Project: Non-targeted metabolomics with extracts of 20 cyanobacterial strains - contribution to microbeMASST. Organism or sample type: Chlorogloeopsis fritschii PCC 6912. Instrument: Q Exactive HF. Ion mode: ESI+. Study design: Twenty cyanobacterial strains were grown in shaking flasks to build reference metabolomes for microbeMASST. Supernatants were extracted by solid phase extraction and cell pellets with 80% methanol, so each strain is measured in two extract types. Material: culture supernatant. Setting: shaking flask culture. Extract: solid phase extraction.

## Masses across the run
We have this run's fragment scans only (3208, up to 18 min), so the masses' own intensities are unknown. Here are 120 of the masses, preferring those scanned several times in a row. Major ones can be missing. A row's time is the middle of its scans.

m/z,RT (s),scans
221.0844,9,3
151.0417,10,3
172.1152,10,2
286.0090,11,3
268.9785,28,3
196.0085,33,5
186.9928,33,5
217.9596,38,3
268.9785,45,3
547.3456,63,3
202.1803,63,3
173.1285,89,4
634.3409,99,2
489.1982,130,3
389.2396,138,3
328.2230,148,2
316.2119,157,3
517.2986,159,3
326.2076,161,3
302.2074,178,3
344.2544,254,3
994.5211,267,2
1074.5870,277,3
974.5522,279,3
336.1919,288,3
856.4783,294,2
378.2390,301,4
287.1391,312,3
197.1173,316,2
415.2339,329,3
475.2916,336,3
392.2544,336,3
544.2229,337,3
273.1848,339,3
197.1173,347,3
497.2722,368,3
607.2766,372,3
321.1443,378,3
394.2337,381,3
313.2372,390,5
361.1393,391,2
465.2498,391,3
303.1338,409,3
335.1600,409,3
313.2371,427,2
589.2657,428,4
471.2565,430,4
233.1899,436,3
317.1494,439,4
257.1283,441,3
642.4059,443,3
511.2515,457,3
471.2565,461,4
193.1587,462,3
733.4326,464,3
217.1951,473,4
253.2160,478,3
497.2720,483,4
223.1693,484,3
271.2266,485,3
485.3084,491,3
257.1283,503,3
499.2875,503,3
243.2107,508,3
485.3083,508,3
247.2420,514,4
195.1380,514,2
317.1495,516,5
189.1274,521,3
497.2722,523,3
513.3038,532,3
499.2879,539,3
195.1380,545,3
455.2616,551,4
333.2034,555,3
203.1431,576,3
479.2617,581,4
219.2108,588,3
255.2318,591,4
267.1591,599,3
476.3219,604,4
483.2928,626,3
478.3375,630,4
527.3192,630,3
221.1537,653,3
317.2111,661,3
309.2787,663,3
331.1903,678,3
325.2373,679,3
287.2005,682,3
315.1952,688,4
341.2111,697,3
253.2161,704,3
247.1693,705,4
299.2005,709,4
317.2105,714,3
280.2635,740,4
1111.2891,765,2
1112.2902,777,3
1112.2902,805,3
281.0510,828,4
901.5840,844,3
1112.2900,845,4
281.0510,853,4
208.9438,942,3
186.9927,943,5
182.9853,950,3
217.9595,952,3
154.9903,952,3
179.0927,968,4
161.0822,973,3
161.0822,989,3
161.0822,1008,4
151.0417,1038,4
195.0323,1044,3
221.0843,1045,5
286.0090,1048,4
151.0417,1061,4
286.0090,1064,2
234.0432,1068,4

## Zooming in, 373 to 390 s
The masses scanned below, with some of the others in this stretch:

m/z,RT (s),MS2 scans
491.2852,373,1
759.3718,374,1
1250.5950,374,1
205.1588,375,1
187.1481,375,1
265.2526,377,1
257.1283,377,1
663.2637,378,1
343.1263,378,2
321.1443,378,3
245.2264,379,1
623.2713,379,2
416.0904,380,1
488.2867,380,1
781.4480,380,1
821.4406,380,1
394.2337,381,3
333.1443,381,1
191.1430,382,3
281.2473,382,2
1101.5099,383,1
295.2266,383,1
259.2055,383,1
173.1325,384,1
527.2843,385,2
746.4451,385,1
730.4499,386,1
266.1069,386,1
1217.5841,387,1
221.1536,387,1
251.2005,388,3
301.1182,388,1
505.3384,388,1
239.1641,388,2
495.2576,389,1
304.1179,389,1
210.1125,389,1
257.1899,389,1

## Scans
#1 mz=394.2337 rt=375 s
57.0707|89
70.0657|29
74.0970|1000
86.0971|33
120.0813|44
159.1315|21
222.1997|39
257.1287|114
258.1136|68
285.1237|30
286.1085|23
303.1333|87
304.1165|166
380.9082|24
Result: By mass alone: 74.0970 C4H12N+. Formula candidates: C20H32N3O5+ 0.12. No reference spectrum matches.

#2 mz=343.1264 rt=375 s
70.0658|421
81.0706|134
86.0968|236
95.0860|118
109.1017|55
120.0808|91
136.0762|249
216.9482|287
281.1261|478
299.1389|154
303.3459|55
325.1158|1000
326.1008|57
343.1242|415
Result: Ion formula C16H20N2NaO5+; adduct and structure open. Another ion of the same compound would help confirm this. Estimated probability 0.96.
Peak assignments:
- 343.1242 C16H20N2NaO5+ (precursor)
- 326.1008 C16H17NNaO5+ (NH3 lost)
- 281.1261 C15H18N2NaO2+ (CH2O3 lost)
- 136.0762 C8H10NO+
- 120.0808 C8H10N+
- 109.1017 C8H13+
- 95.0860 C7H11+
- 86.0968 C5H12N+
- 81.0706 C6H9+
- 70.0658 C4H8N+

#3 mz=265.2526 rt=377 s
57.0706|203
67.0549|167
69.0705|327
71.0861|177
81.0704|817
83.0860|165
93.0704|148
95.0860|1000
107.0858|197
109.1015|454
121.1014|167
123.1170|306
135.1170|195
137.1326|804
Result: Ion formula C18H33O+; adduct and structure open. Estimated probability 1.00.
Peak assignments:
- 137.1326 C10H17+
- 135.1170 C10H15+
- 123.1170 C9H15+
- 121.1014 C9H13+
- 109.1015 C8H13+
- 107.0858 C8H11+
- 95.0860 C7H11+
- 93.0704 C7H9+
- 83.0860 C6H11+
- 81.0704 C6H9+
- 71.0861 C5H11+
- 69.0705 C5H9+
- 67.0549 C5H7+
- 57.0706 C4H9+

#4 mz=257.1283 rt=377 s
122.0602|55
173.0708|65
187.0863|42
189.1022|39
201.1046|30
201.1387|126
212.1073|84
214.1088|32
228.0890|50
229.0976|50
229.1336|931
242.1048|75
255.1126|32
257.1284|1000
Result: Ion formula C15H17N2O2+; adduct and structure open. Estimated probability 1.00.
Peak assignments:
- 257.1284 C15H17N2O2+ (precursor)
- 229.1336 C14H17N2O+ (CO lost)
- 229.0976 C13H13N2O2+ (C2H4 lost)
- 212.1073 C14H14NO+ (CH3NO lost)
- 201.1387 C13H17N2+ (C2O2 lost)
- 189.1022 C11H13N2O+ (C4H4O lost)
- 187.0863 C11H11N2O+ (C4H6O lost)
- 173.0708 C10H9N2O+ (C5H8O lost)
- 122.0602 C7H8NO+

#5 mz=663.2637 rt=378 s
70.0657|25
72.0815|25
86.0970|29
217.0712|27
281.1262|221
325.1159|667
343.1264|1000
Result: Best ion formula, uncertain: C32H40N4NaO10+. Estimated probability 0.55.

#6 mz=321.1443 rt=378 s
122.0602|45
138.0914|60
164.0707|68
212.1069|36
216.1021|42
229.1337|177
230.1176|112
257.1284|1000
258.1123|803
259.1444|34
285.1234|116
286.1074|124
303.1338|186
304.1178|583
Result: Ion formula C16H21N2O5+; adduct and structure open. Estimated probability 1.00.
Peak assignments:
- 304.1178 C16H18NO5+ (NH3 lost)
- 303.1338 C16H19N2O4+ (H2O lost)
- 286.1074 C16H16NO4+ (H2O + NH3 lost)
- 285.1234 C16H17N2O3+ (2 H2O lost)
- 258.1123 C15H16NO3+ (CH5NO2 lost)
- 257.1284 C15H17N2O2+ (CH2O2 + H2O lost)
- 230.1176 C14H16NO2+ (C2H5NO3 lost)
- 229.1337 C14H17N2O+ (C2H4O4 lost)
- 216.1021 C13H14NO2+
- 164.0707 C9H10NO2+
- 138.0914 C8H12NO+
- 122.0602 C7H8NO+

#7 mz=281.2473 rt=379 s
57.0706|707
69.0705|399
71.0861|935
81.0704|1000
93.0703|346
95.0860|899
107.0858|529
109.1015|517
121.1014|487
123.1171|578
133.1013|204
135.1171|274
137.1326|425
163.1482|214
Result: Ion formula C18H33O2+; adduct and structure open. Estimated probability 1.00. Class: Fatty Acyls.
Peak assignments:
- 163.1482 C12H19+
- 137.1326 C10H17+
- 135.1171 C10H15+
- 133.1013 C10H13+
- 123.1171 C9H15+
- 121.1014 C9H13+
- 109.1015 C8H13+
- 107.0858 C8H11+
- 95.0860 C7H11+
- 93.0703 C7H9+
- 81.0704 C6H9+
- 71.0861 C5H11+
- 69.0705 C5H9+
- 57.0706 C4H9+

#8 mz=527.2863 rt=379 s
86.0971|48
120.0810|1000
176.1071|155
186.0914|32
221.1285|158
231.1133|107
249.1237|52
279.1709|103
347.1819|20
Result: Best ion formula, uncertain: C28H39N4O6+. Estimated probability 0.74.
Peak assignments:
- 279.1709 C15H23N2O3+
- 249.1237 C13H17N2O3+
- 231.1133 C13H15N2O2+
- 221.1285 C12H17N2O2+
- 176.1071 C11H14NO+
- 120.0810 C8H10N+
- 86.0971 C5H12N+

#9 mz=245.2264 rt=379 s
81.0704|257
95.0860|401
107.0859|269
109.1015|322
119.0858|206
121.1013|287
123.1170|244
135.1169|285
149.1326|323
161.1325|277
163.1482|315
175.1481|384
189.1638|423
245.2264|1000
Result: Ion formula C18H29+; adduct and structure open. Estimated probability 1.00.
Peak assignments:
- 245.2264 C18H29+ (precursor)
- 189.1638 C14H21+ (C4H8 lost)
- 175.1481 C13H19+ (C5H10 lost)
- 163.1482 C12H19+ (C6H10 lost)
- 161.1325 C12H17+ (C6H12 lost)
- 149.1326 C11H17+ (C7H12 lost)
- 135.1169 C10H15+
- 123.1170 C9H15+
- 121.1013 C9H13+
- 119.0858 C9H11+
- 109.1015 C8H13+
- 107.0859 C8H11+
- 95.0860 C7H11+
- 81.0704 C6H9+

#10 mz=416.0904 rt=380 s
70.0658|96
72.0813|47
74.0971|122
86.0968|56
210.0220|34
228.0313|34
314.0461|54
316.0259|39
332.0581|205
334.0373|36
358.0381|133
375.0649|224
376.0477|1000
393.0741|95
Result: By mass alone: 86.0968 C5H12N+, 70.0658 C4H8N+. No confident formula. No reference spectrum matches.

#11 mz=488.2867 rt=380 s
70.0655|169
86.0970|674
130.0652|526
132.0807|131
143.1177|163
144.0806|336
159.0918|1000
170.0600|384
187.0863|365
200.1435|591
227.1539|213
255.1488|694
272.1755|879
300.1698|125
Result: Ion C25H38N5O5+, likely [M+H]+ of C25H37N5O5; structure open. Estimated probability 0.97. Class: Polypeptides.
Chance of each structure for C25H37N5O5 [M+H]+:
- CC(C)CC(NC(=O)C(N)Cc1c[nH]c2ccccc12)C(=O)NC(CC(C)C)C(=O)NCC(=O)O (in silico) 0.06
- CCC(C)C(NC(=O)C(N)Cc1c[nH]c2ccccc12)C(=O)NC(CC(C)C)C(=O)NCC(=O)O (in silico) 0.05
- something else 0.89
Peak assignments:
- 300.1698 C14H24N2O5+•
- 272.1755 C16H22N3O+
- 255.1488 C14H17N5+•
- 200.1435 C14H18N+
- 187.0863 C11H11N2O+
- 170.0600 C11H8NO+
- 159.0918 C10H11N2+
- 144.0806 C10H10N+
- 143.1177 C7H15N2O+
- 132.0807 C9H10N+
- 130.0652 C9H8N+
- 86.0970 C5H12N+
- 70.0655 C4H8N+

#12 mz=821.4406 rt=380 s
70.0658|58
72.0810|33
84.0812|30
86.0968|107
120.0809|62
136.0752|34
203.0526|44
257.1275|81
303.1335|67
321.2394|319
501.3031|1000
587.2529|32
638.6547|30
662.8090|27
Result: By mass alone: 120.0809 C8H10N+, 86.0968 C5H12N+, 70.0658 C4H8N+. No confident formula. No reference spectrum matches.

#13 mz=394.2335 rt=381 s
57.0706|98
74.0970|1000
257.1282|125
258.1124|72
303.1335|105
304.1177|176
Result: By mass alone: 74.0970 C4H12N+. Formula candidates: C20H32N3O5+ 0.08. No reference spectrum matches.

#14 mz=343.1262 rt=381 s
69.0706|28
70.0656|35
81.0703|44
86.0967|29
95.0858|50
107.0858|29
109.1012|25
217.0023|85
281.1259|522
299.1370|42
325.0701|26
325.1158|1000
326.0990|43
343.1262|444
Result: Best ion formula, uncertain: C16H20N2NaO5+. Another ion of the same compound would help confirm this. Estimated probability 0.83.
Peak assignments:
- 343.1262 C16H20N2NaO5+ (precursor)
- 325.1158 C16H18N2NaO4+ (H2O lost)
- 299.1370 C15H20N2NaO3+ (CO2 lost)
- 281.1259 C15H18N2NaO2+ (CH2O3 lost)
- 95.0858 C7H11+
- 81.0703 C6H9+

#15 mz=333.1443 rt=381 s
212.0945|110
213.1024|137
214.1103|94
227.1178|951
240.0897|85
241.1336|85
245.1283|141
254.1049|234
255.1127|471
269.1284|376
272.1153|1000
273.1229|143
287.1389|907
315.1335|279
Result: Ion C17H21N2O5+, likely [M+H]+ of C17H20N2O5; structure open. Estimated probability 0.96.
Peak assignments:
- 287.1389 C16H19N2O3+ (CH2O2 lost)
- 272.1153 C15H16N2O3+•
- 269.1284 C16H17N2O2+ (CH2O2 + H2O lost)
- 255.1127 C15H15N2O2+ (C2H6O3 lost)
- 254.1049 C15H14N2O2+•
- 245.1283 C14H17N2O2+ (C3H4O3 lost)
- 241.1336 C15H17N2O+ (C2H4O4 lost)
- 227.1178 C14H15N2O+
- 213.1024 C13H13N2O+
- 212.0945 C13H12N2O+•

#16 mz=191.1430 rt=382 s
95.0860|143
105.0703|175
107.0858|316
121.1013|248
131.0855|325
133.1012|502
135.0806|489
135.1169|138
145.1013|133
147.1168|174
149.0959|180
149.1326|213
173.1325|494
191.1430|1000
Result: Ion formula C13H19O+; adduct and structure open. Estimated probability 1.00.
Peak assignments:
- 191.1430 C13H19O+ (precursor)
- 173.1325 C13H17+ (H2O lost)
- 149.1326 C11H17+ (C2H2O lost)
- 149.0959 C10H13O+ (C3H6 lost)
- 147.1168 C11H15+ (C2H4O lost)
- 145.1013 C11H13+ (C2H6O lost)
- 135.1169 C10H15+ (C3H4O lost)
- 135.0806 C9H11O+ (C4H8 lost)
- 133.1012 C10H13+ (C3H6O lost)
- 131.0855 C10H11+ (C3H8O lost)
- 121.1013 C9H13+ (C4H6O lost)
- 107.0858 C8H11+ (C5H8O lost)
- 105.0703 C8H9+ (C5H10O lost)
- 95.0860 C7H11+ (C6H8O lost)

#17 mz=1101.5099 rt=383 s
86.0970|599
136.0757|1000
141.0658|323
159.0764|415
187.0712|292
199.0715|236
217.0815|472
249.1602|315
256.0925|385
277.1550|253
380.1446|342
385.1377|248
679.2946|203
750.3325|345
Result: By mass alone: 159.0764 C6H11N2O3+, 141.0658 C6H9N2O2+, 136.0757 C8H10NO+, 86.0970 C5H12N+. Possible markers: 136.0757 (tyrosine immonium), 86.0970 (leucine or isoleucine immonium). No confident formula. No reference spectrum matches.

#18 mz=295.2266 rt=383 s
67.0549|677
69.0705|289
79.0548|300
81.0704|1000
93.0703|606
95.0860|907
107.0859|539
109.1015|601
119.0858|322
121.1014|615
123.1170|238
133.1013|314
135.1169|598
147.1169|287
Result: Ion formula C18H31O3+; adduct and structure open. Estimated probability 1.00.
Peak assignments:
- 147.1169 C11H15+
- 135.1169 C10H15+
- 133.1013 C10H13+
- 123.1170 C9H15+
- 121.1014 C9H13+
- 119.0858 C9H11+
- 109.1015 C8H13+
- 107.0859 C8H11+
- 95.0860 C7H11+
- 93.0703 C7H9+
- 81.0704 C6H9+
- 79.0548 C6H7+
- 69.0705 C5H9+
- 67.0549 C5H7+

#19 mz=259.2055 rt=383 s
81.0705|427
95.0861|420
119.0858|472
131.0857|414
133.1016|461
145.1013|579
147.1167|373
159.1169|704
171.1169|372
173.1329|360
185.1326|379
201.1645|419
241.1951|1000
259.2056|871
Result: Ion formula C18H27O+; adduct and structure open. Estimated probability 1.00.
Peak assignments:
- 259.2056 C18H27O+ (precursor)
- 241.1951 C18H25+ (H2O lost)
- 201.1645 C15H21+ (C3H6O lost)
- 185.1326 C14H17+ (C4H10O lost)
- 173.1329 C13H17+ (C5H10O lost)
- 171.1169 C13H15+ (C5H12O lost)
- 159.1169 C12H15+
- 147.1167 C11H15+
- 145.1013 C11H13+
- 133.1016 C10H13+
- 131.0857 C10H11+
- 119.0858 C9H11+
- 95.0861 C7H11+
- 81.0705 C6H9+

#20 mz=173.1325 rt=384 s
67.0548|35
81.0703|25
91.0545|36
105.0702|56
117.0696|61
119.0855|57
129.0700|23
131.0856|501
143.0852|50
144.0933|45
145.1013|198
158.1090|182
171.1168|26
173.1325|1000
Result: Ion formula C13H17+; adduct and structure open. Estimated probability 1.00.
Peak assignments:
- 173.1325 C13H17+ (precursor)
- 158.1090 C12H14+•
- 145.1013 C11H13+ (C2H4 lost)
- 143.0852 C11H11+ (C2H6 lost)
- 131.0856 C10H11+ (C3H6 lost)
- 129.0700 C10H9+ (C3H8 lost)
- 119.0855 C9H11+ (C4H6 lost)
- 117.0696 C9H9+ (C4H8 lost)
- 105.0702 C8H9+ (C5H8 lost)
- 91.0545 C7H7+ (C6H10 lost)
- 81.0703 C6H9+ (C7H8 lost)
- 67.0548 C5H7+

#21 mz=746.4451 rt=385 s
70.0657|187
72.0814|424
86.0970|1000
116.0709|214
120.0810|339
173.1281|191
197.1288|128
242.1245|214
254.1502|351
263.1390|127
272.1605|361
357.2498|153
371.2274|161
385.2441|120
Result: By mass alone: 120.0810 C8H10N+, 116.0709 C5H10NO2+, 86.0970 C5H12N+, 72.0814 C4H10N+, 70.0657 C4H8N+. Possible markers: 120.0810 (phenylalanine immonium), 86.0970 (leucine or isoleucine immonium), 70.0657 (proline immonium). No confident formula. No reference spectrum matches.

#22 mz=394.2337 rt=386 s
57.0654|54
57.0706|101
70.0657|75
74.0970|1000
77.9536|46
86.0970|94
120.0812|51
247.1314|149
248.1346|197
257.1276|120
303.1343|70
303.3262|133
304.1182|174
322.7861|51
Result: By mass alone: 120.0812 C8H10N+, 86.0970 C5H12N+, 74.0970 C4H12N+, 70.0657 C4H8N+. Formula candidates: C20H32N3O5+ 0.10. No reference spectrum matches.

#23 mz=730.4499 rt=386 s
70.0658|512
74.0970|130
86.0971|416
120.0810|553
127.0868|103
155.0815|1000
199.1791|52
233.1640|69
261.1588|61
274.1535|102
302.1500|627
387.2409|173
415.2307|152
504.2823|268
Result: By mass alone: 155.0815 C7H11N2O2+, 127.0868 C6H11N2O+, 120.0810 C8H10N+, 86.0971 C5H12N+, 74.0970 C4H12N+. Possible markers: 120.0810 (phenylalanine immonium), 86.0971 (leucine or isoleucine immonium). No confident formula. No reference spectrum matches.

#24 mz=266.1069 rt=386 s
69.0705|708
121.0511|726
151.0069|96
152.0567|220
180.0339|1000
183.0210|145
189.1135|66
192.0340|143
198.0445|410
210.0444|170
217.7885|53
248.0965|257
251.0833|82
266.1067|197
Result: Ion C11H16N5OS+, likely [M+H]+ of C11H15N5OS; structure open. Estimated probability 0.94. Class: Imidazopyrimidines.
Chance of each structure for C11H15N5OS [M+H]+:
- CC(C)=CCNc1nc(S(C)=O)nc2nc[nH]c12 (in silico) 0.21
- something else 0.79
Peak assignments:
- 266.1067 C11H16N5OS+ (precursor)
- 248.0965 C11H14N5S+ (H2O lost)
- 210.0444 C7H8N5OS+ (C4H8 lost)
- 198.0445 C6H8N5OS+ (C5H8 lost)
- 192.0340 C7H6N5S+ (C4H10O lost)
- 189.1135 C10H13N4+ (CH3NOS lost)
- 183.0210 C5H5N5OS+•
- 180.0339 C6H6N5S+ (C5H10O lost)
- 152.0567 C5H6N5O+
- 151.0069 C5H3N4S+
- 121.0511 C5H5N4+
- 69.0705 C5H9+

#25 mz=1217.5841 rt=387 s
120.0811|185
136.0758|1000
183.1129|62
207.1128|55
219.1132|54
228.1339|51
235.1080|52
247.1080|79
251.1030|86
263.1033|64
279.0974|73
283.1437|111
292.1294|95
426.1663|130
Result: By mass alone: 136.0758 C8H10NO+, 120.0811 C8H10N+. Possible markers: 136.0758 (tyrosine immonium), 120.0811 (phenylalanine immonium). No confident formula. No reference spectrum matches.

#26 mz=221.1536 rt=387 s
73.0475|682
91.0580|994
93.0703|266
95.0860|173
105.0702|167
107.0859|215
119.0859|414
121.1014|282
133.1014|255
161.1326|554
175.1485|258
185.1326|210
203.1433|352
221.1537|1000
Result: Ion formula C14H21O2+; adduct and structure open. Estimated probability 1.00.
Peak assignments:
- 221.1537 C14H21O2+ (precursor)
- 203.1433 C14H19O+ (H2O lost)
- 185.1326 C14H17+ (2 H2O lost)
- 175.1485 C13H19+ (CH2O2 lost)
- 161.1326 C12H17+ (C2H4O2 lost)
- 133.1014 C10H13+ (C4H8O2 lost)
- 121.1014 C9H13+
- 119.0859 C9H11+
- 107.0859 C8H11+
- 105.0702 C8H9+
- 95.0860 C7H11+
- 93.0703 C7H9+

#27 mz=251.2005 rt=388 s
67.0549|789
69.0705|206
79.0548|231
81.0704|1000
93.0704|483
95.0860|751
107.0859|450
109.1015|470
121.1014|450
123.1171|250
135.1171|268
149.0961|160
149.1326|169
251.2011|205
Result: Ion formula C16H27O2+; adduct and structure open. Estimated probability 1.00. Class: Fatty Acyls.
Peak assignments:
- 251.2011 C16H27O2+ (precursor)
- 149.1326 C11H17+
- 149.0961 C10H13O+
- 135.1171 C10H15+
- 123.1171 C9H15+
- 121.1014 C9H13+
- 109.1015 C8H13+
- 107.0859 C8H11+
- 95.0860 C7H11+
- 93.0704 C7H9+
- 81.0704 C6H9+
- 79.0548 C6H7+
- 69.0705 C5H9+
- 67.0549 C5H7+

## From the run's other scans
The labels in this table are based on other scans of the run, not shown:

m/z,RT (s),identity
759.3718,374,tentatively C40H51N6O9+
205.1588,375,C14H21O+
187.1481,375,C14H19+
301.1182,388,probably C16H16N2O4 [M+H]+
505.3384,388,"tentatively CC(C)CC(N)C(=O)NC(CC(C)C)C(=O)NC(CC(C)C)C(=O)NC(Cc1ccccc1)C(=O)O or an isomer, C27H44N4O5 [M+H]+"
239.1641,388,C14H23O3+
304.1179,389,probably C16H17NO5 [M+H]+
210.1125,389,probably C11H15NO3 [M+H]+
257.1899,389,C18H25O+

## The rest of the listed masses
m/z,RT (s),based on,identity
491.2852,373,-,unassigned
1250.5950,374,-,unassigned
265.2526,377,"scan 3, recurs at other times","C18H33O+ (perhaps background, or a peak's tail)"
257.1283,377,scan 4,C15H17N2O2+
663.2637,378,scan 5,tentatively C32H40N4NaO10+
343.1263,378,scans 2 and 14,probably C16H20N2NaO5+
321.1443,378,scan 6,C16H21N2O5+
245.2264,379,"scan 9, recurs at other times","C18H29+ (perhaps background, or a peak's tail)"
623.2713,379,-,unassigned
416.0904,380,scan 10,unassigned
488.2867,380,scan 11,probably C25H37N5O5 [M+H]+
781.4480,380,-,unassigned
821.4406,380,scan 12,unassigned
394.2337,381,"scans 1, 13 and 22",unassigned
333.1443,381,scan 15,probably C17H20N2O5 [M+H]+
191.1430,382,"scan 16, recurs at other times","C13H19O+ (perhaps background, or a peak's tail)"
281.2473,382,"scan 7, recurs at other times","C18H33O2+ (perhaps background, or a peak's tail)"
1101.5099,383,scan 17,unassigned
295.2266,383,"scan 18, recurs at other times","C18H31O3+ (perhaps background, or a peak's tail)"
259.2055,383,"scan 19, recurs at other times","C18H27O+ (perhaps background, or a peak's tail)"
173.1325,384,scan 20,C13H17+
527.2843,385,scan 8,tentatively C28H39N4O6+
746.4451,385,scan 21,unassigned
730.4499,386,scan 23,unassigned
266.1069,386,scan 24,probably C11H15N5OS [M+H]+
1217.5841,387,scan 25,unassigned
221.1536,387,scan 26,C14H21O2+
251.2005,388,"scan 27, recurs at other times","C16H27O2+ (perhaps background, or a peak's tail)"
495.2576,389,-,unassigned